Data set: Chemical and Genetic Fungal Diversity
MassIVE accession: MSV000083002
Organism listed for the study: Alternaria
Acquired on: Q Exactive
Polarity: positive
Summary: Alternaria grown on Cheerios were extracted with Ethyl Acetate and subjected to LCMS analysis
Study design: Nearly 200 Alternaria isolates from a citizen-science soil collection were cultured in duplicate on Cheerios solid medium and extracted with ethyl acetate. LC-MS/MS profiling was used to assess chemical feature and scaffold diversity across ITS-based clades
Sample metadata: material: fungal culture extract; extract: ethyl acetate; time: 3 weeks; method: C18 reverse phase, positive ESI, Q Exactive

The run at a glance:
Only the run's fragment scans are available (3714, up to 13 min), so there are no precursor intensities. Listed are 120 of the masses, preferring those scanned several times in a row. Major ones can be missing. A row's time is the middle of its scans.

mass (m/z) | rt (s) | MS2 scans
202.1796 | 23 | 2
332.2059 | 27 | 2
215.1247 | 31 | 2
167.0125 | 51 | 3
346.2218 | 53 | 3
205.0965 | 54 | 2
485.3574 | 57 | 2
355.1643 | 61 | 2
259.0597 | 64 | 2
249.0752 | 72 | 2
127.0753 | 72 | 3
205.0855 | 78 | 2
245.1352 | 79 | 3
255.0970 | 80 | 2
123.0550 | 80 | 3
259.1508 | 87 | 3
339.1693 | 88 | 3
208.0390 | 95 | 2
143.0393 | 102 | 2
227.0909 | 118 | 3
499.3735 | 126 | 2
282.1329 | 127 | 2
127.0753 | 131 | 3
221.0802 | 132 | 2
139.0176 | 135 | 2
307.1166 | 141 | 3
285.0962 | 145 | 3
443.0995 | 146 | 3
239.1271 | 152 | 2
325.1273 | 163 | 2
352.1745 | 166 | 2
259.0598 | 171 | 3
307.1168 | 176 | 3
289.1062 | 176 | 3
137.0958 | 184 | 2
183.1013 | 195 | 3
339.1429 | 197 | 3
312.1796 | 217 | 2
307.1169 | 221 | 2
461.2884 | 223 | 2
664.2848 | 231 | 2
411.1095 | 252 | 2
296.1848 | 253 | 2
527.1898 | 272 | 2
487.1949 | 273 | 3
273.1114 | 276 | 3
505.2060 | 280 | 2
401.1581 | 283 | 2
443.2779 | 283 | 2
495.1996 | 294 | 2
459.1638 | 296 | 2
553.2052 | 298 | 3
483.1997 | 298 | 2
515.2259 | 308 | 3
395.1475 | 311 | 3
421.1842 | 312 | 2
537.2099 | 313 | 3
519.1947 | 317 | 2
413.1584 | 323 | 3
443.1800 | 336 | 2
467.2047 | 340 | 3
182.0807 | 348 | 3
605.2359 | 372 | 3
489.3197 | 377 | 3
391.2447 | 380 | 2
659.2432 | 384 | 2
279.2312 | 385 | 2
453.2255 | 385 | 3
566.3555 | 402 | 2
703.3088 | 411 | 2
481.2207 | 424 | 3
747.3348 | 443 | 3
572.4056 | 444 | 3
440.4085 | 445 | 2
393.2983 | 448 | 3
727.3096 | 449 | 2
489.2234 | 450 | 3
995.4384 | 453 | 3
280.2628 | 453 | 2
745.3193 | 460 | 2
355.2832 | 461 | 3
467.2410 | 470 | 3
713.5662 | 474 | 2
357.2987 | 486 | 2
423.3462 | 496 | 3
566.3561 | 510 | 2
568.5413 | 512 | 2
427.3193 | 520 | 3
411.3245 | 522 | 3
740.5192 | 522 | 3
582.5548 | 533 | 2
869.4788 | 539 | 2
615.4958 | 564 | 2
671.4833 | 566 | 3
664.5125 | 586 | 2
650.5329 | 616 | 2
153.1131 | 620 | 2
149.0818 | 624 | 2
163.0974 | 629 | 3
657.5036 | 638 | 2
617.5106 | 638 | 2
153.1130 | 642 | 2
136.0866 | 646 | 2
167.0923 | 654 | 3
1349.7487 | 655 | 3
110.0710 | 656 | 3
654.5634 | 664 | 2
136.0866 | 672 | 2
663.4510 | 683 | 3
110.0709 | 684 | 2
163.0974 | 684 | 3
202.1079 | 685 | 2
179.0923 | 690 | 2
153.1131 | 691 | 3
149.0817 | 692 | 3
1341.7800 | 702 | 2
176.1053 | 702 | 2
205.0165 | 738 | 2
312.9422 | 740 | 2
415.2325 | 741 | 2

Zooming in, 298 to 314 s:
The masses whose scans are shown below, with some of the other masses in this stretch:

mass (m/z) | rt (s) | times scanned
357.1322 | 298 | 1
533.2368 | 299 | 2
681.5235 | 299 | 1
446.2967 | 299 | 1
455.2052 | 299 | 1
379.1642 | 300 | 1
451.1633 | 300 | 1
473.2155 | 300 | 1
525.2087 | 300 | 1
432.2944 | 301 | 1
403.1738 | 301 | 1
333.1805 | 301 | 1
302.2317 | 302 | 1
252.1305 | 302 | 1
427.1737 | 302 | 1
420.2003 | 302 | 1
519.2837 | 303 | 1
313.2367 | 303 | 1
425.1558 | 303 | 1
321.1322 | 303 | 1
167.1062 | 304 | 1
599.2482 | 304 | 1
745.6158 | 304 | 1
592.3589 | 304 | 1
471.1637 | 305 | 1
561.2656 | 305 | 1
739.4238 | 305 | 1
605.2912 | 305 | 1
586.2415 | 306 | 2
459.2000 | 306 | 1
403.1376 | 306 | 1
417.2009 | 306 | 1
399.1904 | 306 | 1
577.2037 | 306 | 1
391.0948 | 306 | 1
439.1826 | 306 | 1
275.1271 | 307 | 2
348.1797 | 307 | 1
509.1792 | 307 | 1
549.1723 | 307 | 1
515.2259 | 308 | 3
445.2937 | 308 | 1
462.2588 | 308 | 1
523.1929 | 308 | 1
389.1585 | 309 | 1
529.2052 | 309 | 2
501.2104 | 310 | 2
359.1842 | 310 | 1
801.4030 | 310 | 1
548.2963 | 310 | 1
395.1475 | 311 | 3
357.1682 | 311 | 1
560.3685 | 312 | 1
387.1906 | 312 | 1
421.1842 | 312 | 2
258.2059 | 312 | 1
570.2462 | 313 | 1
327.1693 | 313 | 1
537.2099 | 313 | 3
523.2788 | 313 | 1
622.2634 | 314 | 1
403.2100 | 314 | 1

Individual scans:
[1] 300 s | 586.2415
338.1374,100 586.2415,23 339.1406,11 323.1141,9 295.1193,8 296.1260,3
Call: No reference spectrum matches. Tentative formulas, best first: C26H40N3O10S+, score 0.12.

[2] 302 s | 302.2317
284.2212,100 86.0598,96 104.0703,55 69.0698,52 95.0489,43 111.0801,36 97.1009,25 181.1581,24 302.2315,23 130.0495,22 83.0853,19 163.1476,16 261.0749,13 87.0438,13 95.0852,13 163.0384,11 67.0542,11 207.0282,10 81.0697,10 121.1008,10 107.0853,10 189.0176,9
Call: Likely formula C16H31NO4 ([M+H]+, ion C16H32NO4+). Class: Carboxylic acids and derivatives.
Annotated peaks: 302.2315 precursor; 284.2212 C16H30NO3+ (H2O lost); 181.1581 C12H21O+; 163.1476 C12H19+; 130.0495 C5H8NO3+; 121.1008 C9H13+; 111.0801 C7H11O+; 107.0853 C8H11+; 104.0703 C4H10NO2+; 97.1009 C7H13+; 95.0852 C7H11+; 95.0489 C6H7O+; 87.0438 C4H7O2+; 86.0598 C4H8NO+; 83.0853 C6H11+; 81.0697 C6H9+; 69.0698 C5H9+; 67.0542 C5H7+

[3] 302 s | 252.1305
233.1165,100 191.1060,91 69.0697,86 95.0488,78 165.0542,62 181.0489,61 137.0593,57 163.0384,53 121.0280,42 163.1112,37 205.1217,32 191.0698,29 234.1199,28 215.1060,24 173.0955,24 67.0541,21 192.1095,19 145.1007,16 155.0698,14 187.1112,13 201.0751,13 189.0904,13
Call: Likely formula C14H18O4 ([M+H]+, ion C14H19O4+). The selected precursor is its M+1 isotope peak.

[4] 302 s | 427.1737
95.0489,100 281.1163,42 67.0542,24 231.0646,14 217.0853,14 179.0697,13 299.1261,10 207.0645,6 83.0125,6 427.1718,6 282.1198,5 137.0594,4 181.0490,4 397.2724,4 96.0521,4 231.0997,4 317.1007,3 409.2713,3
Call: Likely formula C24H26O7 ([M+H]+, ion C24H27O7+).
Annotated peaks: 427.1718 precursor; 299.1261 C18H19O4+; 281.1163 C18H17O3+; 231.0646 C13H11O4+; 217.0853 C13H13O3+; 207.0645 C11H11O4+; 181.0490 C9H9O4+; 179.0697 C10H11O3+; 137.0594 C8H9O2+; 95.0489 C6H7O+; 83.0125 C4H3O2+; 67.0542 C5H7+

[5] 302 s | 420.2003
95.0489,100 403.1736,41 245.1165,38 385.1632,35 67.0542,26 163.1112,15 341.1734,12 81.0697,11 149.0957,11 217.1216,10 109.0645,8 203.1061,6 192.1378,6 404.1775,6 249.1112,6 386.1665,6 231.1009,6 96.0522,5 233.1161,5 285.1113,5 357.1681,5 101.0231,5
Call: Likely formula C22H26O7 ([M+NH4]+, ion C22H30NO7+).
Annotated peaks: 403.1736 C22H27O7+ (NH3 lost); 385.1632 C22H25O6+ (H2O + NH3 lost); 357.1681 C21H25O5+ (CH5NO2 lost); 341.1734 C21H25O4+ (CH5NO3 lost); 285.1113 C17H17O4+; 249.1112 C14H17O4+; 245.1165 C15H17O3+; 233.1161 C14H17O3+; 231.1009 C14H15O3+; 217.1216 C14H17O2+; 203.1061 C13H15O2+; 192.1378 C12H18NO+; 163.1112 C11H15O+; 149.0957 C10H13O+; 109.0645 C7H9O+; 101.0231 C4H5O3+; 95.0489 C6H7O+; 81.0697 C6H9+; 67.0542 C5H7+

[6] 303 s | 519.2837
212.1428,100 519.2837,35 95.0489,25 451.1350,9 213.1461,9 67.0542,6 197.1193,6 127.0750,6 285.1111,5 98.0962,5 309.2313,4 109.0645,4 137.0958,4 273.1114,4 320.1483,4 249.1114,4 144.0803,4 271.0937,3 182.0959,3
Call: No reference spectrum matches. Tentative formulas, best first: C31H39N2O5+, score 0.28. Small ions: 127.0750 C7H11O2+, 98.0962 C6H12N+, 95.0489 C6H7O+, 67.0542 C5H7+.

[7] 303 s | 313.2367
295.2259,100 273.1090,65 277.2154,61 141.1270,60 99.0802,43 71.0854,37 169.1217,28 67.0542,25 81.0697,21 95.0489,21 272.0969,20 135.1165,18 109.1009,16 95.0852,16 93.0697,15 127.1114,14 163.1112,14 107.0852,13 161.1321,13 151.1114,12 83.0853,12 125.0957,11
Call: Composition C18H33O4+; not identified further.
Annotated peaks: 295.2259 C18H31O3+ (H2O lost); 277.2154 C18H29O2+ (2 H2O lost); 169.1217 C10H17O2+; 163.1112 C11H15O+; 161.1321 C12H17+; 151.1114 C10H15O+; 141.1270 C9H17O+; 135.1165 C10H15+; 127.1114 C8H15O+; 125.0957 C8H13O+; 109.1009 C8H13+; 107.0852 C8H11+; 99.0802 C6H11O+; 95.0852 C7H11+; 95.0489 C6H7O+; 93.0697 C7H9+; 83.0853 C6H11+; 81.0697 C6H9+; 71.0854 C5H11+; 67.0542 C5H7+

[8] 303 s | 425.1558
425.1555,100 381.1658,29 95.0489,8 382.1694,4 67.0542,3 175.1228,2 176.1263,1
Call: Elutes with scan 5, and the two masses fit one molecule, C22H26O7, as [M+NH4]+ there and [M+Na]+ here. So this ion is probably C22H26NaO7+.
Annotated peaks: 425.1555 precursor; 381.1658 C21H26NaO5+ (CO2 lost); 95.0489 C6H7O+; 67.0542 C5H7+

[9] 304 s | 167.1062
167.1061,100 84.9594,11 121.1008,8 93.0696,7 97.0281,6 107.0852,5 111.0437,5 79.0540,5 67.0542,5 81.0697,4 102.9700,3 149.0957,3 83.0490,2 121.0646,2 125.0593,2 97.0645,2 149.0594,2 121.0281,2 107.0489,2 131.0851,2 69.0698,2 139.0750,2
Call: Likely formula C10H14O2 ([M+H]+, ion C10H15O2+).
Annotated peaks: 167.1061 precursor; 149.0957 C10H13O+ (H2O lost); 139.0750 C8H11O2+ (C2H4 lost); 131.0851 C10H11+ (2 H2O lost); 125.0593 C7H9O2+ (C3H6 lost); 121.1008 C9H13+ (CH2O2 lost); 121.0646 C8H9O+ (C2H6O lost); 111.0437 C6H7O2+ (C4H8 lost); 107.0852 C8H11+ (C2H4O2 lost); 107.0489 C7H7O+ (C3H8O lost); 97.0645 C6H9O+ (C4H6O lost); 97.0281 C5H5O2+ (C5H10 lost); 93.0696 C7H9+ (C3H6O2 lost); 83.0490 C5H7O+ (C5H8O lost); 81.0697 C6H9+ (C4H6O2 lost); 79.0540 C6H7+ (C4H8O2 lost); 69.0698 C5H9+ (C5H6O2 lost); 67.0542 C5H7+
Structure candidates for C10H14O2 [M+H]+, most likely first: Perillic acid, C=C(C)C1CC=C(C(=O)O)CC1, p=0.20; myrtenic acid, CC1(C)C2CC=C(C(=O)O)C1C2, p=0.06; other, p=0.74

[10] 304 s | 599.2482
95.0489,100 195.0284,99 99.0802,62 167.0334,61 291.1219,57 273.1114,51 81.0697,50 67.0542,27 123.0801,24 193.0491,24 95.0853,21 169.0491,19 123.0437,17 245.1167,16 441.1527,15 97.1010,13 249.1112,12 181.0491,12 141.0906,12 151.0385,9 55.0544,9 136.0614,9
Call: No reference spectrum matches. Tentative formulas, best first: C32H39O11+, score 0.35. Small ions: 169.0491 C8H9O4+, 141.0906 C8H13O2+, 136.0614 C5H6N5+, 123.0801 C8H11O+, 123.0437 C7H7O2+, 99.0802 C6H11O+, 97.1010 C7H13+, 95.0853 C7H11+, 95.0489 C6H7O+, 81.0697 C6H9+, 67.0542 C5H7+, 55.0544 C4H7+.

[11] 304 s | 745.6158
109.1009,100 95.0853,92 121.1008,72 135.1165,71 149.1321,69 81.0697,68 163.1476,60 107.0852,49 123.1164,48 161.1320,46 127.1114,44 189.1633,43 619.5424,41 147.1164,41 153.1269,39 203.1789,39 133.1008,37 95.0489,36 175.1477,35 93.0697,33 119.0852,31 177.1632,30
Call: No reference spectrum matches. Tentative formulas, best first: C43H85O9+, score 0.76. Top candidate: [M+H]+ of C43H84O9. If C43H85O9+: fragments: 203.1789 C15H23+, 189.1633 C14H21+, 177.1632 C13H21+, 175.1477 C13H19+, 163.1476 C12H19+, 161.1320 C12H17+, 153.1269 C10H17O+, 149.1321 C11H17+, 147.1164 C11H15+, 135.1165 C10H15+, 133.1008 C10H13+, 127.1114 C8H15O+, 123.1164 C9H15+, 121.1008 C9H13+, 119.0852 C9H11+, 109.1009 C8H13+, 107.0852 C8H11+, 95.0853 C7H11+, 95.0489 C6H7O+, 93.0697 C7H9+, 81.0697 C6H9+.

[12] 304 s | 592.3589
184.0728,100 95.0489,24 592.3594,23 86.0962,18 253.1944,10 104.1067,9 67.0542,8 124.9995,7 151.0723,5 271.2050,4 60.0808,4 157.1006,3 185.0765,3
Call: Tentative composition C29H55NO9P+. Class: Glycerophospholipids.
Annotated peaks: 592.3594 precursor; 271.2050 C19H27O+; 253.1944 C19H25+; 184.0728 C5H15NO4P+; 124.9995 C2H6O4P+; 104.1067 C5H14NO+; 95.0489 C6H7O+; 86.0962 C5H12N+; 67.0542 C5H7+; 60.0808 C3H10N+

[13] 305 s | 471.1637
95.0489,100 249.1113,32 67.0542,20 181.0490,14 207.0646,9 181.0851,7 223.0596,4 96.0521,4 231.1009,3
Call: Composition C25H27O9+; not identified further.
Annotated peaks: 249.1113 C14H17O4+; 223.0596 C11H11O5+; 207.0646 C11H11O4+; 181.0851 C10H13O3+; 181.0490 C9H9O4+; 95.0489 C6H7O+; 67.0542 C5H7+

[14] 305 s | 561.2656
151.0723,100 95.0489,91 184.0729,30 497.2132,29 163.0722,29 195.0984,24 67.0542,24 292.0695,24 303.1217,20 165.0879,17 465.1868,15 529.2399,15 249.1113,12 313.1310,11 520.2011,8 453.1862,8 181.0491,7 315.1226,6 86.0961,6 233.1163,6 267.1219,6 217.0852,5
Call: Tentative composition C28H42NaO10+.
Annotated peaks: 529.2399 C27H38NaO9+ (CH4O lost); 315.1226 C18H19O5+; 303.1217 C17H19O5+; 267.1219 C14H19O5+; 249.1113 C14H17O4+; 233.1163 C14H17O3+; 217.0852 C13H13O3+; 195.0984 C9H16NaO3+; 181.0491 C9H9O4+; 165.0879 C8H14NaO2+; 163.0722 C8H12NaO2+; 151.0723 C7H12NaO2+; 95.0489 C6H7O+; 67.0542 C5H7+

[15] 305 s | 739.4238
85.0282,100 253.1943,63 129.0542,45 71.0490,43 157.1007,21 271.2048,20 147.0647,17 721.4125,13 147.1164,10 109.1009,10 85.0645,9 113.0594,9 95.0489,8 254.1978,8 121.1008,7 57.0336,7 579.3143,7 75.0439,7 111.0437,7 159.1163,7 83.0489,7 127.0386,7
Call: Tentatively CC1OC(OC2C(OC3CCC4(C)C(=CCC5C4CCC4(C)C5CC5OC6(CCC(CO)CO6)C(C)C54)C3)OC(CO)C(O)C2O)C(O)C(O)C1O or a related isomer (C39H62O13, [M+H]+). Class: Steroids and steroid derivatives.
Annotated peaks: 721.4125 C39H61O12+ (H2O lost); 579.3143 C31H47O10+; 271.2048 C19H27O+; 253.1943 C19H25+; 159.1163 C12H15+; 157.1007 C12H13+; 147.1164 C11H15+; 147.0647 C6H11O4+; 129.0542 C6H9O3+; 127.0386 C6H7O3+; 121.1008 C9H13+; 113.0594 C6H9O2+; 111.0437 C6H7O2+; 109.1009 C8H13+; 95.0489 C6H7O+; 85.0645 C5H9O+; 85.0282 C4H5O2+; 83.0489 C5H7O+; 75.0439 C3H7O2+; 71.0490 C4H7O+; 57.0336 C3H5O+

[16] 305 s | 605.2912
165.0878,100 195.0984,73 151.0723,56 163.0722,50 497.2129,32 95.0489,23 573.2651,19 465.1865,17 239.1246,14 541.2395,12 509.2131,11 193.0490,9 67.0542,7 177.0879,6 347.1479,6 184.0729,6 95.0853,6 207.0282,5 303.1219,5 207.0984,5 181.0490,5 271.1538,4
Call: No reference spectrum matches. No formula scored well. Losses from the precursor: CH4O to 573.2651. Small ions: 95.0853 C7H11+, 95.0489 C6H7O+, 67.0542 C5H7+.

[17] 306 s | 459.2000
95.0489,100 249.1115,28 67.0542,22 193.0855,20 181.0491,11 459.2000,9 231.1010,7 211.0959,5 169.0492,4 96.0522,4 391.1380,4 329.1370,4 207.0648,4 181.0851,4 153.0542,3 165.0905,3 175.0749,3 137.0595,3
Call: Composition C25H31O8+; not identified further.
Annotated peaks: 459.2000 precursor; 249.1115 C14H17O4+; 231.1010 C14H15O3+; 211.0959 C11H15O4+; 193.0855 C11H13O3+; 181.0491 C9H9O4+; 169.0492 C8H9O4+; 95.0489 C6H7O+; 67.0542 C5H7+

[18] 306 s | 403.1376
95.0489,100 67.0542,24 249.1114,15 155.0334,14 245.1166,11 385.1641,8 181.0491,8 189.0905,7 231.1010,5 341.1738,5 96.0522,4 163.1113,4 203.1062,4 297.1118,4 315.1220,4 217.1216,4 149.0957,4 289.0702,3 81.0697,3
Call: Composition C21H23O8+; not identified further.
Annotated peaks: 249.1114 C14H17O4+; 245.1166 C15H17O3+; 231.1010 C14H15O3+; 203.1062 C13H15O2+; 189.0905 C12H13O2+; 181.0491 C9H9O4+; 163.1113 C11H15O+; 155.0334 C7H7O4+; 95.0489 C6H7O+; 67.0542 C5H7+

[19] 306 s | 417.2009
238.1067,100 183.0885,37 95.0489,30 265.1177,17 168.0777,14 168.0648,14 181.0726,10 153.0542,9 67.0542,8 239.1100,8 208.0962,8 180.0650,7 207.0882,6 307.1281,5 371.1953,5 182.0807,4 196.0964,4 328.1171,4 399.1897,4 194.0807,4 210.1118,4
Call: Likely formula C22H28N2O6 ([M+H]+, ion C22H29N2O6+).
Annotated peaks: 371.1953 C21H27N2O4+ (CH2O2 lost); 328.1171 C18H18NO5+ (C4H11NO lost); 307.1281 C15H19N2O5+; 265.1177 C13H17N2O4+; 238.1067 C12H16NO4+; 208.0962 C11H14NO3+; 196.0964 C10H14NO3+; 183.0885 C9H13NO3+•; 182.0807 C9H12NO3+; 180.0650 C9H10NO3+; 168.0777 C9H12O3+•; 168.0648 C8H10NO3+; 153.0542 C8H9O3+; 95.0489 C6H7O+; 67.0542 C5H7+

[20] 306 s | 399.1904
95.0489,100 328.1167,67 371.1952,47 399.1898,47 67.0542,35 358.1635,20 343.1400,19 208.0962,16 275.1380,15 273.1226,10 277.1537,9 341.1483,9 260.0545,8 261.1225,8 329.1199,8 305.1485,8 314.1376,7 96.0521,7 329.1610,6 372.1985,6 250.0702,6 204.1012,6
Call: Comes out with scan 19, and together they fit one molecule, C22H28N2O6, as [M+H]+ there and [M+H-H2O]+ here. So this ion is probably C22H27N2O5+.
Annotated peaks: 399.1898 precursor; 371.1952 C21H27N2O4+ (CO lost); 358.1635 C20H24NO5+ (C2H3N lost); 343.1400 C19H21NO5+•; 341.1483 C19H21N2O4+ (C3H6O lost); 328.1167 C18H18NO5+ (C4H9N lost); 314.1376 C18H20NO4+ (C4H7NO lost); 305.1485 C16H21N2O4+ (C6H6O lost); 277.1537 C15H21N2O3+; 275.1380 C15H19N2O3+; 273.1226 C15H17N2O3+; 261.1225 C14H17N2O3+; 260.0545 C13H10NO5+; 250.0702 C12H12NO5+; 208.0962 C11H14NO3+; 204.1012 C12H14NO2+; 95.0489 C6H7O+; 67.0542 C5H7+

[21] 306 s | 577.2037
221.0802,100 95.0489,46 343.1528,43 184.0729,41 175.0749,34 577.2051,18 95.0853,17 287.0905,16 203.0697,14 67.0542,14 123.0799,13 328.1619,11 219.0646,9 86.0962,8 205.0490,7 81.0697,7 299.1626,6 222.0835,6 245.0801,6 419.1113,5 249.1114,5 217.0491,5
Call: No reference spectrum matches. Tentative formulas, best first: C31H30N4NaO6+, score 0.13. Small ions: 123.0799 C8H11O+, 95.0853 C7H11+, 95.0489 C6H7O+, 86.0962 C5H12N+, 81.0697 C6H9+, 67.0542 C5H7+.

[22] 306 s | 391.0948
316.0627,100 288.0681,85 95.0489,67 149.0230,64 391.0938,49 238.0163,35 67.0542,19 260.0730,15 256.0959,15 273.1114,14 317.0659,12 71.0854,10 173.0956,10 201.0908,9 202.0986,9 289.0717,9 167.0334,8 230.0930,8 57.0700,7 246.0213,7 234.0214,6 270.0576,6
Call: Tentative composition C18H19N2O6S+.
Annotated peaks: 391.0938 precursor; 316.0627 C16H14NO4S+ (C2H5NO2 lost); 288.0681 C15H14NO3S+; 273.1114 C16H17O4+; 270.0576 C15H12NO2S+; 260.0730 C14H14NO2S+; 256.0959 C15H14NO3+; 246.0213 C12H8NO3S+; 238.0163 C10H8NO4S+; 234.0214 C11H8NO3S+; 201.0908 C13H13O2+; 173.0956 C12H13O+; 167.0334 C8H7O4+; 149.0230 C8H5O3+; 95.0489 C6H7O+; 71.0854 C5H11+; 67.0542 C5H7+; 57.0700 C4H9+

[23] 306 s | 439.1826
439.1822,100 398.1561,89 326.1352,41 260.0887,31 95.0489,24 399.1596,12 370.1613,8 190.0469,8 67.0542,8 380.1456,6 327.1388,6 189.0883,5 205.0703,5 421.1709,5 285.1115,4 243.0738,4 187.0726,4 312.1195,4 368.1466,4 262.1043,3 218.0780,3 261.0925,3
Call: Elutes with scan 19, and the two masses fit one molecule, C22H28N2O6, as [M+H]+ there and [M+Na]+ here. The ion is then C22H28N2NaO6+.
Annotated peaks: 439.1822 precursor; 421.1709 C22H26N2NaO5+ (H2O lost); 398.1561 C20H25NNaO6+ (C2H3N lost); 380.1456 C20H23NNaO5+ (C2H5NO lost); 370.1613 C19H25NNaO5+ (C3H3NO lost); 326.1352 C17H21NNaO4+; 312.1195 C16H19NNaO4+; 285.1115 C17H17O4+; 260.0887 C12H15NNaO4+; 243.0738 C11H12N2NaO3+; 205.0703 C8H13O6+; 190.0469 C8H9NNaO3+; 189.0883 C10H14NaO2+; 187.0726 C10H12NaO2+; 95.0489 C6H7O+; 67.0542 C5H7+

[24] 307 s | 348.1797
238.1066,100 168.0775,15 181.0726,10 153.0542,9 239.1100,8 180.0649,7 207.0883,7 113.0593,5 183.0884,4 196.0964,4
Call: Composition C19H26NO5+; not identified further.
Annotated peaks: 238.1066 C12H16NO4+; 181.0726 C9H11NO3+•; 180.0649 C9H10NO3+; 168.0775 C9H12O3+•; 153.0542 C8H9O3+; 113.0593 C6H9O2+

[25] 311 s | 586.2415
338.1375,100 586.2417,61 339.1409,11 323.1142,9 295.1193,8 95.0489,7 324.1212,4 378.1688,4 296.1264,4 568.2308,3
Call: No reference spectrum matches. Tentative formulas, best first: C34H36NO8+, score 0.87. Top candidate: [M+H]+ of C34H35NO8. If C34H36NO8+: peaks explained: 378.1688 C23H24NO4+, 338.1375 C20H20NO4+, 324.1212 C19H18NO4+, 95.0489 C6H7O+.

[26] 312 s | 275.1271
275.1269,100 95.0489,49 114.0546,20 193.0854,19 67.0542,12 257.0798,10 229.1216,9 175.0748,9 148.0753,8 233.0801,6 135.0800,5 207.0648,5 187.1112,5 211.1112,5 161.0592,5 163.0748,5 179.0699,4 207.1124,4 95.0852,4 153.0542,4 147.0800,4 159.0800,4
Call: Composition C16H19O4+; not identified further.
Annotated peaks: 275.1269 precursor; 233.0801 C13H13O4+ (C3H6 lost); 229.1216 C15H17O2+ (CH2O2 lost); 211.1112 C15H15O+ (CH2O2 + H2O lost); 207.0648 C11H11O4+ (C5H8 lost); 193.0854 C11H13O3+ (C5H6O lost); 187.1112 C13H15O+ (C3H4O3 lost); 179.0699 C10H11O3+ (C6H8O lost); 175.0748 C11H11O2+; 163.0748 C10H11O2+; 161.0592 C10H9O2+; 159.0800 C11H11O+; 153.0542 C8H9O3+; 147.0800 C10H11O+; 135.0800 C9H11O+; 95.0852 C7H11+; 95.0489 C6H7O+; 67.0542 C5H7+

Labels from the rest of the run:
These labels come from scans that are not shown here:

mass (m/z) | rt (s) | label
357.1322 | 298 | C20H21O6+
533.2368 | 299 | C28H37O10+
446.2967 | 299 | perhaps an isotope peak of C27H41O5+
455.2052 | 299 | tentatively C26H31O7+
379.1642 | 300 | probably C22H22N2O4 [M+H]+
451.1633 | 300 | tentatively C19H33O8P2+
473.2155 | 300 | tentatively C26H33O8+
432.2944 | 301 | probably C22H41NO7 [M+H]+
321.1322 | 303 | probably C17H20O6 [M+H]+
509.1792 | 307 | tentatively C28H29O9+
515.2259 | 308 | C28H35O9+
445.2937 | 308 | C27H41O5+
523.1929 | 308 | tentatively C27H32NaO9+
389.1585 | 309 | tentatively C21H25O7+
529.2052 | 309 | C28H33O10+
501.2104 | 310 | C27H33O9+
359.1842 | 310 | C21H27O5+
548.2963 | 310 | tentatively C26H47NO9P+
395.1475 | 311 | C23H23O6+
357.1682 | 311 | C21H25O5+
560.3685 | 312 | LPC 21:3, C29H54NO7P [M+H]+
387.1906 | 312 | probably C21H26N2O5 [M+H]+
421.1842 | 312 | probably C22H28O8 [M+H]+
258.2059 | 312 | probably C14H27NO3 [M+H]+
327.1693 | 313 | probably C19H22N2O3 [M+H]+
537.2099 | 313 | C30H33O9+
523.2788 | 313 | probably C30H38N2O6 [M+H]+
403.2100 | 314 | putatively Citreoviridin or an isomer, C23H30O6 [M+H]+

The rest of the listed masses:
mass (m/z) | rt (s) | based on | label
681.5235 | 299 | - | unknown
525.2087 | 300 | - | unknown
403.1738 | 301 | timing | probably [M+H]+ of the molecule that gives 420.2003 (C22H26O7)
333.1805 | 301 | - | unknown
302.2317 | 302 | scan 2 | probably C16H31NO4 [M+H]+
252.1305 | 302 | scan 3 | perhaps an isotope peak of C14H19O4+
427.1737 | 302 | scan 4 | probably C24H26O7 [M+H]+
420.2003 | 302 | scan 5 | probably C22H26O7 [M+NH4]+
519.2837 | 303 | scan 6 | unknown
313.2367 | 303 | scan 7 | C18H33O4+
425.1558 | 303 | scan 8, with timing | probably [M+Na]+ of the molecule that gives 420.2003 (C22H26O7)
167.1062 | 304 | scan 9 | probably C10H14O2 [M+H]+
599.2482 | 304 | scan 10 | unknown
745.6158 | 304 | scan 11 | unknown
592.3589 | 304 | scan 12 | tentatively C29H55NO9P+
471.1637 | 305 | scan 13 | C25H27O9+
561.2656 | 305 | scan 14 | tentatively C28H42NaO10+
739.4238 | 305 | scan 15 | tentatively CC1OC(OC2C(OC3CCC4(C)C(=CCC5C4CCC4(C)C5CC5OC6(CCC(CO)CO6)C(C)C54)C3)OC(CO)C(O)C2O)C(O)C(O)C1O or an isomer, C39H62O13 [M+H]+
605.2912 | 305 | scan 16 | unknown
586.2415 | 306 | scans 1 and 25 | unknown
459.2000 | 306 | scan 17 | C25H31O8+
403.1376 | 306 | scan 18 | C21H23O8+
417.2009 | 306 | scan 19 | probably C22H28N2O6 [M+H]+
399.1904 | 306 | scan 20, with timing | probably [M+H-H2O]+ of the molecule that gives 417.2009 (C22H28N2O6)
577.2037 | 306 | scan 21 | unknown
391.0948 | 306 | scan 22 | tentatively C18H19N2O6S+
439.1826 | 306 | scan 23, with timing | probably [M+Na]+ of the molecule that gives 417.2009 (C22H28N2O6)
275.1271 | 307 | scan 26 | C16H19O4+
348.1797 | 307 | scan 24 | C19H26NO5+
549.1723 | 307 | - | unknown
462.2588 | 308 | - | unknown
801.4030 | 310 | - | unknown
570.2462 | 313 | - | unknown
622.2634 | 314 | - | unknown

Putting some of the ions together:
- At 302 s, 3 masses probably come from one molecule, C22H26O7: 420.2003 [M+NH4]+, 403.1738 [M+H]+ and 425.1558 [M+Na]+.
- At 306 s, 3 masses probably come from one molecule, C22H28N2O6: 417.2009 [M+H]+, 439.1826 [M+Na]+ and 399.1904 [M+H-H2O]+.